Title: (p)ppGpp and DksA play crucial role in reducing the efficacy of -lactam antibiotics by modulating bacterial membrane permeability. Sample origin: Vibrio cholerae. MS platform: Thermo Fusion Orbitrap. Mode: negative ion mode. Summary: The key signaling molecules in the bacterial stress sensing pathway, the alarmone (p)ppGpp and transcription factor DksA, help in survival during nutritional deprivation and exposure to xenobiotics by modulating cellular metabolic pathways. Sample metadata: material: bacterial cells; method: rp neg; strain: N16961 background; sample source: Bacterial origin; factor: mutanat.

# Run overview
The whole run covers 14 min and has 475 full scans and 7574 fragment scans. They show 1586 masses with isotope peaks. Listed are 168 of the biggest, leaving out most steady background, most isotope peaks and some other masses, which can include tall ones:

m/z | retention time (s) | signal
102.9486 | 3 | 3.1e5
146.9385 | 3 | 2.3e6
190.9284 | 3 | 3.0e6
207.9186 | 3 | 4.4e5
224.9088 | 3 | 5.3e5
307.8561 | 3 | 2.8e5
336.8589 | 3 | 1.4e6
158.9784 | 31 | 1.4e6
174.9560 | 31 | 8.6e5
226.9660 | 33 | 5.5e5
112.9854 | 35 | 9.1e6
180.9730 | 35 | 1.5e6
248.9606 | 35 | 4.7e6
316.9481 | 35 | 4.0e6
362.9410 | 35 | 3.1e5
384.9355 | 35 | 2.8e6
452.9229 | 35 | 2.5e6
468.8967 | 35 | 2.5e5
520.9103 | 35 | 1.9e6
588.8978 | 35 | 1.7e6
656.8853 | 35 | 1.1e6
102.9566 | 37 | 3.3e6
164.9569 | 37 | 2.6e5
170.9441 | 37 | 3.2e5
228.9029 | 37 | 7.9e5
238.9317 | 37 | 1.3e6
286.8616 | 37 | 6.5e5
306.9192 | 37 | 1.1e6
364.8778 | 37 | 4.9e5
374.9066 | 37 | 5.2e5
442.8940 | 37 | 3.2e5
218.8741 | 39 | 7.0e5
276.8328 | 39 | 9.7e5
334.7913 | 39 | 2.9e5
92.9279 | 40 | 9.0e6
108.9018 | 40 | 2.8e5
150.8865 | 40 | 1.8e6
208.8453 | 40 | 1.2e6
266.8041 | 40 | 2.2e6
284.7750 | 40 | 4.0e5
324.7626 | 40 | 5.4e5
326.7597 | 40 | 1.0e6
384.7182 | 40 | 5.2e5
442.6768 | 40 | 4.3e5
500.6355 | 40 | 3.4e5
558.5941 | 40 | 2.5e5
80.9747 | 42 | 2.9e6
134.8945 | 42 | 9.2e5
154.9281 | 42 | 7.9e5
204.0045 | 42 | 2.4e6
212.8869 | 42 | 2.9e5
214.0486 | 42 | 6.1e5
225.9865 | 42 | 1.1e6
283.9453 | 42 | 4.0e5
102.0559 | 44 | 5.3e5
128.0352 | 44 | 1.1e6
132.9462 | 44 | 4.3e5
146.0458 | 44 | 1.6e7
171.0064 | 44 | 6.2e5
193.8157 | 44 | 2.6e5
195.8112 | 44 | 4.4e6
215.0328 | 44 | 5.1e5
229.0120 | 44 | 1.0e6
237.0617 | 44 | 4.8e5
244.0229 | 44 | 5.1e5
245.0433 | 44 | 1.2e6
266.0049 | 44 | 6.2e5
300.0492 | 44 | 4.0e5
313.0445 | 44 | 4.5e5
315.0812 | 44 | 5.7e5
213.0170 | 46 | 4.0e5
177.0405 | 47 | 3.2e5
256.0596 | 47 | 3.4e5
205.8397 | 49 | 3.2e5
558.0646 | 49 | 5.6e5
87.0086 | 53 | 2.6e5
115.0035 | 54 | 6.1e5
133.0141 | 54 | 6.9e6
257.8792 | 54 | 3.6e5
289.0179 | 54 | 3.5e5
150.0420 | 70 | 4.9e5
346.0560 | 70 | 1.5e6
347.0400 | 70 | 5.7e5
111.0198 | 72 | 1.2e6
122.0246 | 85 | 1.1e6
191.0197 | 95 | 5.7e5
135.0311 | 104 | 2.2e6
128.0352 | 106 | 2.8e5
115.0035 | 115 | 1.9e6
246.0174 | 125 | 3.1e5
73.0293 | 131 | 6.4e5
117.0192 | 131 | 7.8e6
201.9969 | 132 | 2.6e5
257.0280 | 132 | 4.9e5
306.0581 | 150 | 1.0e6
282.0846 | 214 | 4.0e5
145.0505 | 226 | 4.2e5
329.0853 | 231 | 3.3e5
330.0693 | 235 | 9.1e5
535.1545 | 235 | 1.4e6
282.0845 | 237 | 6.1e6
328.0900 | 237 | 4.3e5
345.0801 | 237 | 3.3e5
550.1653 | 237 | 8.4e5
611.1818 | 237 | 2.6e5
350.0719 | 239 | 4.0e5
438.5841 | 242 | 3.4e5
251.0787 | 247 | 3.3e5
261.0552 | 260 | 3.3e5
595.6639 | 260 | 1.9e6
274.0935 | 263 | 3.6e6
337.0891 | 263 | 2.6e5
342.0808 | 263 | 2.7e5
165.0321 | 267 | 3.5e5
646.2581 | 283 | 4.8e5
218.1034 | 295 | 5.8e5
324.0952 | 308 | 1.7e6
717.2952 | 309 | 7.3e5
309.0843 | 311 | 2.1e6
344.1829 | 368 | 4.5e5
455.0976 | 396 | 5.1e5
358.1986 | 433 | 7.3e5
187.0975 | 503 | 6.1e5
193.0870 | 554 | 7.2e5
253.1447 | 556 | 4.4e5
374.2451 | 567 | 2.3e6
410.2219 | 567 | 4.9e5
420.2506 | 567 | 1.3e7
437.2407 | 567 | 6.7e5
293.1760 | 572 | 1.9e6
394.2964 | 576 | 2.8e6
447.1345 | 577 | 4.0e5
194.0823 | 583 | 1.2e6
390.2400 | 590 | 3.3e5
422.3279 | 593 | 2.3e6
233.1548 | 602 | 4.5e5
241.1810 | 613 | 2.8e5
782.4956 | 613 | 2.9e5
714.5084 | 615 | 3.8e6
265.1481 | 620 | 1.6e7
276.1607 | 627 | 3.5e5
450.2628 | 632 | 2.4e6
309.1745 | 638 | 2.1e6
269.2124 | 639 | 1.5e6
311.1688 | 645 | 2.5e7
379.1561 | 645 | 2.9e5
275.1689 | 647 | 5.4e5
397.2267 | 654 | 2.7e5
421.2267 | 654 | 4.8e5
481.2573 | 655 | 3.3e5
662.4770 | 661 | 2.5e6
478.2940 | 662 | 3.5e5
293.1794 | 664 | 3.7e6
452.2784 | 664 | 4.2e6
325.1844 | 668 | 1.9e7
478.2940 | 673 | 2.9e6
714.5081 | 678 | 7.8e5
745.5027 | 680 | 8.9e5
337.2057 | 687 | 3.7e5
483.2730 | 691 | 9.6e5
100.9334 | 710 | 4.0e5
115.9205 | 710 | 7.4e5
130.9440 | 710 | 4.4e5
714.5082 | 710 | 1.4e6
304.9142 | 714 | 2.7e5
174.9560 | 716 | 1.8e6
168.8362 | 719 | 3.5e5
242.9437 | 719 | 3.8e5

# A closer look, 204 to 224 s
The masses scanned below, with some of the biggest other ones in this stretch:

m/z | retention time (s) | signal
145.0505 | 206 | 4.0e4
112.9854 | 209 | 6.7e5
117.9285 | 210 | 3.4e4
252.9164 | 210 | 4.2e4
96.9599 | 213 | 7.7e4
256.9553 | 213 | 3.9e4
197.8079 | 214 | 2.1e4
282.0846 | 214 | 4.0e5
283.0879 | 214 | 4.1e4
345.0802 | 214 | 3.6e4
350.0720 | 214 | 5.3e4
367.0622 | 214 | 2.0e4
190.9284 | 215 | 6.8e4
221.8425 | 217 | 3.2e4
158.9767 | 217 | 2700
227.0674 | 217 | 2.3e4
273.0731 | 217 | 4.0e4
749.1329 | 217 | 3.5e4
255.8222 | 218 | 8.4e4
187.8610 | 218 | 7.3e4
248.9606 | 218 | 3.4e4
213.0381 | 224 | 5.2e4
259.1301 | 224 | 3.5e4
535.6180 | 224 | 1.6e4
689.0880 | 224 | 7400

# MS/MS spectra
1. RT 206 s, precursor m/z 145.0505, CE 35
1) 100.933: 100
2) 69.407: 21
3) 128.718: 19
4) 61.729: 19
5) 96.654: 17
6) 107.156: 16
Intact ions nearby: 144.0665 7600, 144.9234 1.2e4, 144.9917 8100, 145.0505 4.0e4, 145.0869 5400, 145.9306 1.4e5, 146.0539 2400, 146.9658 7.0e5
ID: The ion is C6H9O4-. This scan alone may not settle the call. Much of the strong signal is not assigned to this ion.

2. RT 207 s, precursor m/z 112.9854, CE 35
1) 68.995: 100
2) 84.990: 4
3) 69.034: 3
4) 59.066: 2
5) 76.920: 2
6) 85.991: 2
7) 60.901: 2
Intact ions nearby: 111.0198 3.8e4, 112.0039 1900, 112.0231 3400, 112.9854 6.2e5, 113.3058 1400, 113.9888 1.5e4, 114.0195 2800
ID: [M-H]- of C2HF3O2, probably Trifluoroacetic acid, O=C(O)C(F)(F)F. Estimated probability 0.81. Likely class: Carboxylic acids and derivatives.
Peak formulas, by exact mass:
84.990 CF3O- (loss of CO)
68.995 CF3- (loss of CO2)
Ranked candidates for C2HF3O2 [M-H]-:
Trifluoroacetic acid, O=C(O)C(F)(F)F (0.81)
other (0.19)

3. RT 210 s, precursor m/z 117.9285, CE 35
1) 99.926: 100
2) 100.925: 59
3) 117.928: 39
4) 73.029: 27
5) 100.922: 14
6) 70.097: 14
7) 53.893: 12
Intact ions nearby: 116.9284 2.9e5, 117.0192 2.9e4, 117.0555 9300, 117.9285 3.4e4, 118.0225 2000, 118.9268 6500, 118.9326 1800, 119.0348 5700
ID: Likely inorganic or metal-containing ion. Estimated probability 0.80.

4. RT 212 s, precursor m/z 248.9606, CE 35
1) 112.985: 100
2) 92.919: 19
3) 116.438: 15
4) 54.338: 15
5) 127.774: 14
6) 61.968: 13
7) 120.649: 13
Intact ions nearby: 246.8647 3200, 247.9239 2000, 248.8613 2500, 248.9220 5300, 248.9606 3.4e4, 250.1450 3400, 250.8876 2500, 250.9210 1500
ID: Likely inorganic or metal-containing ion. This scan alone may not settle the call. Estimated probability 0.78.

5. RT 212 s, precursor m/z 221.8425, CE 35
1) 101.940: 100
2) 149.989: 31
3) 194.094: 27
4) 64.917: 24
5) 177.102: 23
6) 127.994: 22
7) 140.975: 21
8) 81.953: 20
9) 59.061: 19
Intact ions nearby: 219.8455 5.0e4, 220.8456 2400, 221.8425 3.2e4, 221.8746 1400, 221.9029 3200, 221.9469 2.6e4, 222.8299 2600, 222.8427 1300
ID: Likely inorganic or metal-containing ion. This scan alone may not settle the call. Estimated probability 0.78.

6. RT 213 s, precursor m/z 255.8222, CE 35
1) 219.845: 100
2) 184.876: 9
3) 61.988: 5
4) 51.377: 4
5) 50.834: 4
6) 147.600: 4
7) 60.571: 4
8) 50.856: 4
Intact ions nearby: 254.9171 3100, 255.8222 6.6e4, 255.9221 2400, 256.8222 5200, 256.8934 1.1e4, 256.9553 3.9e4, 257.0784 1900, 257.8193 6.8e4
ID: Likely inorganic or metal-containing ion. This scan alone may not settle the call. Estimated probability 0.78.

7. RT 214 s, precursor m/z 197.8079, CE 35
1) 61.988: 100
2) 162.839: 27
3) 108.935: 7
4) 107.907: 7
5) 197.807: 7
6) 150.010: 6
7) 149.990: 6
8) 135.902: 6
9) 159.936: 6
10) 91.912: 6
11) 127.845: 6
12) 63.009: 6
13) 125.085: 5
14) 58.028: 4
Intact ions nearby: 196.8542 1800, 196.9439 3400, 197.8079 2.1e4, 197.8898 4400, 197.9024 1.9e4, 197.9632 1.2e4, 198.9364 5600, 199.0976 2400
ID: Likely inorganic or metal-containing ion. Estimated probability 0.80. The spectrum may be mixed.

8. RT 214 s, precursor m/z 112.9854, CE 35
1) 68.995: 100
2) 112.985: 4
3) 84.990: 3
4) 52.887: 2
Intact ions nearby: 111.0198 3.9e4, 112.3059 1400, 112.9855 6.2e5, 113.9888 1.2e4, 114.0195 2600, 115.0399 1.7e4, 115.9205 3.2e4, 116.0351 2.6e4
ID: [M-H]- of C2HF3O2, probably Trifluoroacetic acid, O=C(O)C(F)(F)F. Estimated probability 0.81. Likely class: Carboxylic acids and derivatives.
Peak formulas, by exact mass:
112.985 C2F3O2- precursor
68.995 CF3- (loss of CO2)
Ranked candidates for C2HF3O2 [M-H]-:
Trifluoroacetic acid, O=C(O)C(F)(F)F (0.81)
other (0.19)

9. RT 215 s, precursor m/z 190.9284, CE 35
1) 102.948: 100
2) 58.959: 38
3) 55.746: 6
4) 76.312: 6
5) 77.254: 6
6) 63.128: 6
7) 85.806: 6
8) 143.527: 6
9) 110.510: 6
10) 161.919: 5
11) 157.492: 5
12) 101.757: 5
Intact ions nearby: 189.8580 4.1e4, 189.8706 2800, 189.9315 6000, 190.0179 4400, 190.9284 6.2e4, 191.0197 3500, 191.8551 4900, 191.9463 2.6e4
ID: Likely inorganic or metal-containing ion. This scan alone may not settle the call. Estimated probability 0.78.

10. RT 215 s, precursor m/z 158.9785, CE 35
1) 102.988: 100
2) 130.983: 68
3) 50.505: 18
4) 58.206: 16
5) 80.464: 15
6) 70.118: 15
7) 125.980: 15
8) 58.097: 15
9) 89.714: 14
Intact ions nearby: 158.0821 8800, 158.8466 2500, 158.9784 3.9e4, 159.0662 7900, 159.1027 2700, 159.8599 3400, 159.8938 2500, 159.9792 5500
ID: Likely magnesium adduct ion: MgC3H3O6-. This scan alone may not settle the call. Estimated probability 0.84.

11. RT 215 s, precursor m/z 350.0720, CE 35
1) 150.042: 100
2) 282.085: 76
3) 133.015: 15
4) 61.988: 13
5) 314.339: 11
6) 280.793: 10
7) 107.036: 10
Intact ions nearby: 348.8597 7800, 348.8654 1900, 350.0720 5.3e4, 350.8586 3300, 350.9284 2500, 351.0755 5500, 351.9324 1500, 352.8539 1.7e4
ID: The ion is C11H13N5NaO7-. This ion alone may not settle the call. Estimated probability 0.97.
Peak formulas, by exact mass:
282.085 C10H12N5O5- (loss of CHNaO2)
150.042 C5H4N5O-
107.036 C4H3N4-

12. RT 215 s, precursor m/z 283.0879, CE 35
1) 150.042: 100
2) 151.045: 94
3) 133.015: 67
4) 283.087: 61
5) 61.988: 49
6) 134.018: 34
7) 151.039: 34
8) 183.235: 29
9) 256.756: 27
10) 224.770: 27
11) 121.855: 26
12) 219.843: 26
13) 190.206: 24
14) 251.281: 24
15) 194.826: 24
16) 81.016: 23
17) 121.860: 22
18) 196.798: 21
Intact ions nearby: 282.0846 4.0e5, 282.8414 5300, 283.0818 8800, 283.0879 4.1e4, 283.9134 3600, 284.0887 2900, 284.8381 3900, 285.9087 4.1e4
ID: The ion is C10H12N5O5-. The selected precursor is its M+1 isotope peak.

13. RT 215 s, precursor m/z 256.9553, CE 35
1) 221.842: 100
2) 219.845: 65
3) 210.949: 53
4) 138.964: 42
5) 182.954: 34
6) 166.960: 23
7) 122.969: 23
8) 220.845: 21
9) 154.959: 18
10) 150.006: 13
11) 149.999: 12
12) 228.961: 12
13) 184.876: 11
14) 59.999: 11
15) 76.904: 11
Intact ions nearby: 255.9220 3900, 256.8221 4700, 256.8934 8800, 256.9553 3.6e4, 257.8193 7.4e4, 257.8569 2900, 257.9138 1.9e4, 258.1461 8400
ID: Likely inorganic or metal-containing ion. Estimated probability 0.80.

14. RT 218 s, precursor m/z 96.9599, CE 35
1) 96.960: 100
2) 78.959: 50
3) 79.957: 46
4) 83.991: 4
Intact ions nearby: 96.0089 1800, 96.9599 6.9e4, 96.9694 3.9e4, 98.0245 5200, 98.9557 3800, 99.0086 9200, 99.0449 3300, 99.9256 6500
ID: Likely inorganic or metal-containing ion. This scan alone may not settle the call. Estimated probability 0.78.

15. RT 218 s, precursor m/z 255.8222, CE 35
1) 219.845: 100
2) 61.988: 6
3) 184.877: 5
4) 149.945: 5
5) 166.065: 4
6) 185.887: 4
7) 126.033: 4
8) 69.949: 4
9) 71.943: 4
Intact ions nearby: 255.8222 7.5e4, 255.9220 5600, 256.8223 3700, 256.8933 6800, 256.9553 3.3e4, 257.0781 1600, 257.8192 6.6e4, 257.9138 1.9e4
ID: Likely inorganic or metal-containing ion. This scan alone may not settle the call. Estimated probability 0.78.

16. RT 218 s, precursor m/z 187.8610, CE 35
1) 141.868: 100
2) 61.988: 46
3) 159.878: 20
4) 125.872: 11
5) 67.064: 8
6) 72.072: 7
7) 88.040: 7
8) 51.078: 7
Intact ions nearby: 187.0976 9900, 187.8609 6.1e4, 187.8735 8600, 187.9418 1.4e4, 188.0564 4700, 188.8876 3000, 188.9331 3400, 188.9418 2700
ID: Likely inorganic or metal-containing ion. This scan alone may not settle the call. Estimated probability 0.78.

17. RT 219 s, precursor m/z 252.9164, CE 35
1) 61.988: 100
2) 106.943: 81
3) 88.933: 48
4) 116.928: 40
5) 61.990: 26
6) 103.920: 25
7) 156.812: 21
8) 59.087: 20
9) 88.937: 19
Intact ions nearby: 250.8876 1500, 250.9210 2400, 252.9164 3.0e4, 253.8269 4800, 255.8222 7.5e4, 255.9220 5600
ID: Likely inorganic or metal-containing ion. Estimated probability 0.80.

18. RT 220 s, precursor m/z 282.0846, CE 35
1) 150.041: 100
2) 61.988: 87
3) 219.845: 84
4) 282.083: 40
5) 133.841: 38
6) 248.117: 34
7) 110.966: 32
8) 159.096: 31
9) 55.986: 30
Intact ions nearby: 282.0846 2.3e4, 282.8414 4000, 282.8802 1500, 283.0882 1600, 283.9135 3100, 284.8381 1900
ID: The ion is C10H12N5O5-. This scan alone may not settle the call. Much of the strong signal is not assigned to this ion.

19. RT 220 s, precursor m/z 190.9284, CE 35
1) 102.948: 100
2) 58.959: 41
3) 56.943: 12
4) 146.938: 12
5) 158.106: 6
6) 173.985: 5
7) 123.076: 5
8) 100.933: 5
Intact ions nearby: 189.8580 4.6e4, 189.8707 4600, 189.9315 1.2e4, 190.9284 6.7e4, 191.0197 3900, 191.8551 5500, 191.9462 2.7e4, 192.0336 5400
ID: Likely inorganic or metal-containing ion. Estimated probability 0.80.

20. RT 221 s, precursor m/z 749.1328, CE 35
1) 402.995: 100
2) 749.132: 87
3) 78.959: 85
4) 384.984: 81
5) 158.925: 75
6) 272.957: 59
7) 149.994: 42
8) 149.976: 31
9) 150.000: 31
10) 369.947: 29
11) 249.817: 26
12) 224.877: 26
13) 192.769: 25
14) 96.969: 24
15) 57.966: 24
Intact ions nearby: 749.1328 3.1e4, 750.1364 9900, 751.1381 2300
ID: [M-H]- of C23H36N4O20P2; best candidate, uncertain: UDP-N-acetylmuramoyl-alanine, CC(=O)NC1C(OP(=O)(O)OP(=O)(O)OCC2OC(n3ccc(=O)[nH]c3=O)C(O)C2O)OC(CO)C(O)C1OC(C)C(=O)NC(C)C(=O)O. Estimated probability 0.59.
Peak formulas, by exact mass:
749.132 C23H35N4O20P2- precursor
272.957 C5H7O9P2-
96.969 H2O4P-
78.959 O3P-
Ranked candidates for C23H36N4O20P2 [M-H]-:
UDP-N-acetylmuramoyl-alanine, CC(=O)NC1C(OP(=O)(O)OP(=O)(O)OCC2OC(n3ccc(=O)[nH]c3=O)C(O)C2O)OC(CO)C(O)C1OC(C)C(=O)NC(C)C(=O)O (0.59)
other (0.41)

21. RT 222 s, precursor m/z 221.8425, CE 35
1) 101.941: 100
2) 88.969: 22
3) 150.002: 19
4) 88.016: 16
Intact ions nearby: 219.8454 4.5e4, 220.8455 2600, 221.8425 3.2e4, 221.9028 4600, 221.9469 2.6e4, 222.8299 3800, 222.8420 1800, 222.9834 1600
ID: Likely inorganic or metal-containing ion. Estimated probability 0.65.

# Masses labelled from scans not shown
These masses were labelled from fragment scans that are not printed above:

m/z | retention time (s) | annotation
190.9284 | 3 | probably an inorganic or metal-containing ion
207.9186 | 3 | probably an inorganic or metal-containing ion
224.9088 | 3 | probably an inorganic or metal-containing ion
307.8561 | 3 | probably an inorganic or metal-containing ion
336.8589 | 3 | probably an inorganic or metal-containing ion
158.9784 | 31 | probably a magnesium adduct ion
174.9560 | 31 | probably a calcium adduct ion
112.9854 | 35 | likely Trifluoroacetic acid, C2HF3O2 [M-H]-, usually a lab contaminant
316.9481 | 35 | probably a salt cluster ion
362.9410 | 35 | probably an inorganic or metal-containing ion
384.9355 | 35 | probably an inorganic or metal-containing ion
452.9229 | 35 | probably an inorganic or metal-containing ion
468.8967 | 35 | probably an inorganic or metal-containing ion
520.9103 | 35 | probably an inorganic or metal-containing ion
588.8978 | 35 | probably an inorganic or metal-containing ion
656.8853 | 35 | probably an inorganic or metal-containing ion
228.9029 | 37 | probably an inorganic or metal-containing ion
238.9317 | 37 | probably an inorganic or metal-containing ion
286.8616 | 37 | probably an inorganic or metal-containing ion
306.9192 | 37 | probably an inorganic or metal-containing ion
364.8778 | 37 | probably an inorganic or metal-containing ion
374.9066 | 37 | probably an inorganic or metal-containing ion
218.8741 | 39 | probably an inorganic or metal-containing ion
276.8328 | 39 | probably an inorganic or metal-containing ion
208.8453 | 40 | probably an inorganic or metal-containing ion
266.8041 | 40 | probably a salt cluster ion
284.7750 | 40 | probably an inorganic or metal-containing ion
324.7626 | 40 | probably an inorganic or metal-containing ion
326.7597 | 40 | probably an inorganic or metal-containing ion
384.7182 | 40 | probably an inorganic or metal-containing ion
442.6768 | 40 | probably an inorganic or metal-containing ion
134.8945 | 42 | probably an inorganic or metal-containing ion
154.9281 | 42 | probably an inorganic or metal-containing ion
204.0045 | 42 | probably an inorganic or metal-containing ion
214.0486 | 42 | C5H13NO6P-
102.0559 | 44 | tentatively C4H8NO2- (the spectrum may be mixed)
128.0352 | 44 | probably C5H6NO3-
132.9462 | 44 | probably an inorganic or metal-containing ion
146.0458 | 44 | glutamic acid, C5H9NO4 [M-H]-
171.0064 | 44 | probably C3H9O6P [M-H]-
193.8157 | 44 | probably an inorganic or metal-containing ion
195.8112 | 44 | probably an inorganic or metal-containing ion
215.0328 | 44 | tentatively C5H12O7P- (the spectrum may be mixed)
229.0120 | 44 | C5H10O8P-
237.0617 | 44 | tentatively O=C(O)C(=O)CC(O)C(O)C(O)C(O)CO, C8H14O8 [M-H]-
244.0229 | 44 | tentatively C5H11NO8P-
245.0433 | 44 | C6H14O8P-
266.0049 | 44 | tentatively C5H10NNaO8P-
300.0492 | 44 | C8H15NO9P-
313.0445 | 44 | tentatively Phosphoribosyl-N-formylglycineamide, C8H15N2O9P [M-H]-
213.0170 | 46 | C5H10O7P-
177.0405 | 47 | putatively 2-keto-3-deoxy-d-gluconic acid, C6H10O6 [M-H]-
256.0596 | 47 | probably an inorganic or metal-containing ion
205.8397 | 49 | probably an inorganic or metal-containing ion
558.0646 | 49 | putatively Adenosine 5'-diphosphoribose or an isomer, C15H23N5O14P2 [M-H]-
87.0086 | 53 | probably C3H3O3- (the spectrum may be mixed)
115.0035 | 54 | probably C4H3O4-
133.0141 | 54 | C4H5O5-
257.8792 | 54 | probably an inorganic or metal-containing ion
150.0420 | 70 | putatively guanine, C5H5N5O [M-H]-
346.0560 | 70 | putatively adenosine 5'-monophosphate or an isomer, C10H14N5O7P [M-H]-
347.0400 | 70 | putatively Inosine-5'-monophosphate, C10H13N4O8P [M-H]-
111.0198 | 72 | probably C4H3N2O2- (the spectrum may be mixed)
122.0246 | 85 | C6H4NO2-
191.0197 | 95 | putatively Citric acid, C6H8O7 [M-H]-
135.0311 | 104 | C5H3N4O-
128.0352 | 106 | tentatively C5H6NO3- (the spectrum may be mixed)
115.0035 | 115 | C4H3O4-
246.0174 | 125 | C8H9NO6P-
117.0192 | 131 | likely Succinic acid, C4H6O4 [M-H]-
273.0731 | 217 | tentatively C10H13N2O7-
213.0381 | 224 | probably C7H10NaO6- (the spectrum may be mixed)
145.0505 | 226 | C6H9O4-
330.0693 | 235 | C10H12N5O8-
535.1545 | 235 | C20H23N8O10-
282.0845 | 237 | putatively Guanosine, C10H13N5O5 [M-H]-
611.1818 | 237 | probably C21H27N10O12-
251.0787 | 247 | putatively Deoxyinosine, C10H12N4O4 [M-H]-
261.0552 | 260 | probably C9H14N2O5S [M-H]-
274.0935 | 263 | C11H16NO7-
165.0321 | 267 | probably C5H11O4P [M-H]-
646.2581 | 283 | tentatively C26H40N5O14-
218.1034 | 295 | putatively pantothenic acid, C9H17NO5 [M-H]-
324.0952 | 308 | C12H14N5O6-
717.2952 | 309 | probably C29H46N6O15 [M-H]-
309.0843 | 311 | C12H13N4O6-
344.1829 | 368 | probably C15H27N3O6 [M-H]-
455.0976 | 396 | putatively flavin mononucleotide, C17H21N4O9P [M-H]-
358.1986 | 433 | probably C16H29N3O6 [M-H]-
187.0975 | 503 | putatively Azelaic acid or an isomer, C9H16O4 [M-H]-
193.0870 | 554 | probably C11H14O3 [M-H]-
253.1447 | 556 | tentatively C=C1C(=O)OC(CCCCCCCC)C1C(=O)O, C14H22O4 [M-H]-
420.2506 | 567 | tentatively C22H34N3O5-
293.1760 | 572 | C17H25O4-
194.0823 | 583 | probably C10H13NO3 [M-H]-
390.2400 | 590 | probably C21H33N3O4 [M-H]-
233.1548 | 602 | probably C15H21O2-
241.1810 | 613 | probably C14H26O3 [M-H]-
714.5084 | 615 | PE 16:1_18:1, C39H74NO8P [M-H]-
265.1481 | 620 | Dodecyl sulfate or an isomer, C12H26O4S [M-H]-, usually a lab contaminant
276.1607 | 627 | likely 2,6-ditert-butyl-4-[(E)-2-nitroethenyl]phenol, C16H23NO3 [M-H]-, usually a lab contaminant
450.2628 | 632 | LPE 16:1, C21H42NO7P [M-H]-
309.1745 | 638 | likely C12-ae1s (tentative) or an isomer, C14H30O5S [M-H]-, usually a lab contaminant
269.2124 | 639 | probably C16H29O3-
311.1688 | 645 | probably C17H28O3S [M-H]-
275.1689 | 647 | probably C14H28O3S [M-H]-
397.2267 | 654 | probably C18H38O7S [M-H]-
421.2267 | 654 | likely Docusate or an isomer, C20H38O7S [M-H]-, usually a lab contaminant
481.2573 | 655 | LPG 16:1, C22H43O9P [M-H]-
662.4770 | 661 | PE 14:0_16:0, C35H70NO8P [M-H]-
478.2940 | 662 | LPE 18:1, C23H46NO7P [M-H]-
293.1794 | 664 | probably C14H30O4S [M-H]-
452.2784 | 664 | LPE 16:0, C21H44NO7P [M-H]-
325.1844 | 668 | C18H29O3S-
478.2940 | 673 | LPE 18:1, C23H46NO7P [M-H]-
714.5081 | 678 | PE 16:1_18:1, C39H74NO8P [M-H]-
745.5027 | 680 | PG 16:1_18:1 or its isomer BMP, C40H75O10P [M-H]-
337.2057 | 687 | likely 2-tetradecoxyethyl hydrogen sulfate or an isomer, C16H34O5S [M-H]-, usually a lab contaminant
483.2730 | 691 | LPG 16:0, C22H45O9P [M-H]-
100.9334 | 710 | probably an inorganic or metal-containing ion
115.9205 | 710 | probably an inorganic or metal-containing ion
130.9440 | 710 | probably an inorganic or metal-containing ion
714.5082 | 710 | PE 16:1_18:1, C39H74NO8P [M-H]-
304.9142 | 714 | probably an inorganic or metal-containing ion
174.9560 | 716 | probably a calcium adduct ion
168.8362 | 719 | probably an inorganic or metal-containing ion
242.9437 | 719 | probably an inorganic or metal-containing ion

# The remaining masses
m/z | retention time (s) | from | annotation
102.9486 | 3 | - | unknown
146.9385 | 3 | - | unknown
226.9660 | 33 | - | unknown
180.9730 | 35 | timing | probably [M-H+HCOONa]- of the molecule that gives 112.9854 (likely Trifluoroacetic acid), usually a lab contaminant
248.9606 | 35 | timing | probably [2M+Na-2H]- of the molecule that gives 112.9854 (likely Trifluoroacetic acid), usually a lab contaminant
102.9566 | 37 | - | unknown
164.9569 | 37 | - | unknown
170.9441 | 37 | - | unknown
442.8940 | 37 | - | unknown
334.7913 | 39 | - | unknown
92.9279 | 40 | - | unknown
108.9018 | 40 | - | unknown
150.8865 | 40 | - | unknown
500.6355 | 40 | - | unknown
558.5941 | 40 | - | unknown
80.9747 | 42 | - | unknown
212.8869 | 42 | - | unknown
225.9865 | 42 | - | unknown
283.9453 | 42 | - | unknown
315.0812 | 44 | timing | probably [2M+Na-2H]- of the molecule that gives 146.0458 (glutamic acid)
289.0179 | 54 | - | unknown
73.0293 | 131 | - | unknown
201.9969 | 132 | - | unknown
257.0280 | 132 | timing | probably [2M+Na-2H]- of the molecule that gives 117.0192 (likely Succinic acid)
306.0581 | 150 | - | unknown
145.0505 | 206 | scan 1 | probably C6H9O4- (the spectrum may be mixed)
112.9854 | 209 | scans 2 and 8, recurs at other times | likely Trifluoroacetic acid, C2HF3O2 [M-H]-, usually a lab contaminant (perhaps background, or a peak's tail)
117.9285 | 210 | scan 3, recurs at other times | probably an inorganic or metal-containing ion (perhaps background, or a peak's tail)
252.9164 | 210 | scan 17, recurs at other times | probably an inorganic or metal-containing ion (perhaps background, or a peak's tail)
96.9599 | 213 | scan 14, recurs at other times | probably an inorganic or metal-containing ion (perhaps background, or a peak's tail)
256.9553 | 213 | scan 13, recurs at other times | probably an inorganic or metal-containing ion (perhaps background, or a peak's tail)
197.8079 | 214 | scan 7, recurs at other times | probably an inorganic or metal-containing ion (perhaps background, or a peak's tail)
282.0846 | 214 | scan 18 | probably C10H12N5O5- (the spectrum may be mixed), which with 345.0802 and 350.0720 fits [M-H]- of C10H13N5O5
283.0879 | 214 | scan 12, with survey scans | probably an isotope peak of 282.0846
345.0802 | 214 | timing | probably [M+NO3]- of the molecule that gives 282.0846 (C10H13N5O5)
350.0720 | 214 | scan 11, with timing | probably [M-H+HCOONa]- of the molecule that gives 282.0846 (C10H13N5O5)
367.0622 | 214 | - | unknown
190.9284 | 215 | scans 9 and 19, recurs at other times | probably an inorganic or metal-containing ion (perhaps background, or a peak's tail)
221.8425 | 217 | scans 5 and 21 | probably an inorganic or metal-containing ion
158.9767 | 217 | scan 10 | probably a magnesium adduct ion
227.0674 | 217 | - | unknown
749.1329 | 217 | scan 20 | tentatively UDP-N-acetylmuramoyl-alanine, C23H36N4O20P2 [M-H]-
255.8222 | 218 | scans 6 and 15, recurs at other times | probably an inorganic or metal-containing ion (perhaps background, or a peak's tail)
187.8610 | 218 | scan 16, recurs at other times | probably an inorganic or metal-containing ion (perhaps background, or a peak's tail)
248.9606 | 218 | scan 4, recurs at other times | probably an inorganic or metal-containing ion (perhaps background, or a peak's tail)
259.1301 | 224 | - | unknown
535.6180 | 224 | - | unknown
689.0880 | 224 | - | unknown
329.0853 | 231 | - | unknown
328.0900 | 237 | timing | probably [M+HCOO]- of the molecule that gives 282.0845 (putatively Guanosine)
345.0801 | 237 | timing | probably [M+NO3]- of the molecule that gives 282.0845 (putatively Guanosine)
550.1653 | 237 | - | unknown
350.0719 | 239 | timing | probably [M-H+HCOONa]- of the molecule that gives 282.0845 (putatively Guanosine)
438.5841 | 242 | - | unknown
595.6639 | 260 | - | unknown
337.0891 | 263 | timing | probably [M+NO3]- of the molecule that gives 274.0935 (C11H17NO7)
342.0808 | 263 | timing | probably [M-H+HCOONa]- of the molecule that gives 274.0935 (C11H17NO7)
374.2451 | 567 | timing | probably [M-H]- of the molecule that gives 420.2506 (tentatively C21H33N3O3)
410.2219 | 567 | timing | probably [M+Cl]- of the molecule that gives 420.2506 (tentatively C21H33N3O3)
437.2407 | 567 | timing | probably [M+NO3]- of the molecule that gives 420.2506 (tentatively C21H33N3O3)
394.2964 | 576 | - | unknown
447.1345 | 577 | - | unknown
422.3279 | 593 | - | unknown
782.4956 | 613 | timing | probably [M-H+HCOONa]- of the molecule that gives 714.5084 (PE 16:1_18:1)
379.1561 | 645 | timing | probably [M-H+HCOONa]- of the molecule that gives 311.1688 (C17H28O3S)

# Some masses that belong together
- At 35 s, 3 masses probably come from one molecule, likely Trifluoroacetic acid (C2HF3O2), usually a lab contaminant: 112.9854 [M-H]-, 180.9730 [M-H+HCOONa]- and 248.9606 [2M+Na-2H]-.
- At 44 s, 2 masses probably come from one molecule, glutamic acid (C5H9NO4): 146.0458 [M-H]- and 315.0812 [2M+Na-2H]-.
- At 131 s, 2 masses probably come from one molecule, likely Succinic acid (C4H6O4): 117.0192 [M-H]- and 257.0280 [2M+Na-2H]-.
- At 214 s, 3 masses probably come from one molecule, C10H13N5O5: 282.0846 [M-H]-, 345.0802 [M+NO3]- and 350.0720 [M-H+HCOONa]-.
- At 237 s, 4 masses probably come from one molecule, putatively Guanosine (C10H13N5O5): 282.0845 [M-H]-, 328.0900 [M+HCOO]-, 345.0801 [M+NO3]- and 350.0719 [M-H+HCOONa]-.
- At 263 s, 3 masses probably come from one molecule, C11H17NO7: 274.0935 [M-H]-, 337.0891 [M+NO3]- and 342.0808 [M-H+HCOONa]-.
- At 567 s, 4 masses probably come from one molecule, C21H33N3O3: 420.2506 [M+HCOO]-, 374.2451 [M-H]-, 410.2219 [M+Cl]- and 437.2407 [M+NO3]-.
- At 615 s, 2 masses probably come from one molecule, PE 16:1_18:1 (C39H74NO8P): 714.5084 [M-H]- and 782.4956 [M-H+HCOONa]-.
- At 645 s, 2 masses probably come from one molecule, C17H28O3S: 311.1688 [M-H]- and 379.1561 [M-H+HCOONa]-.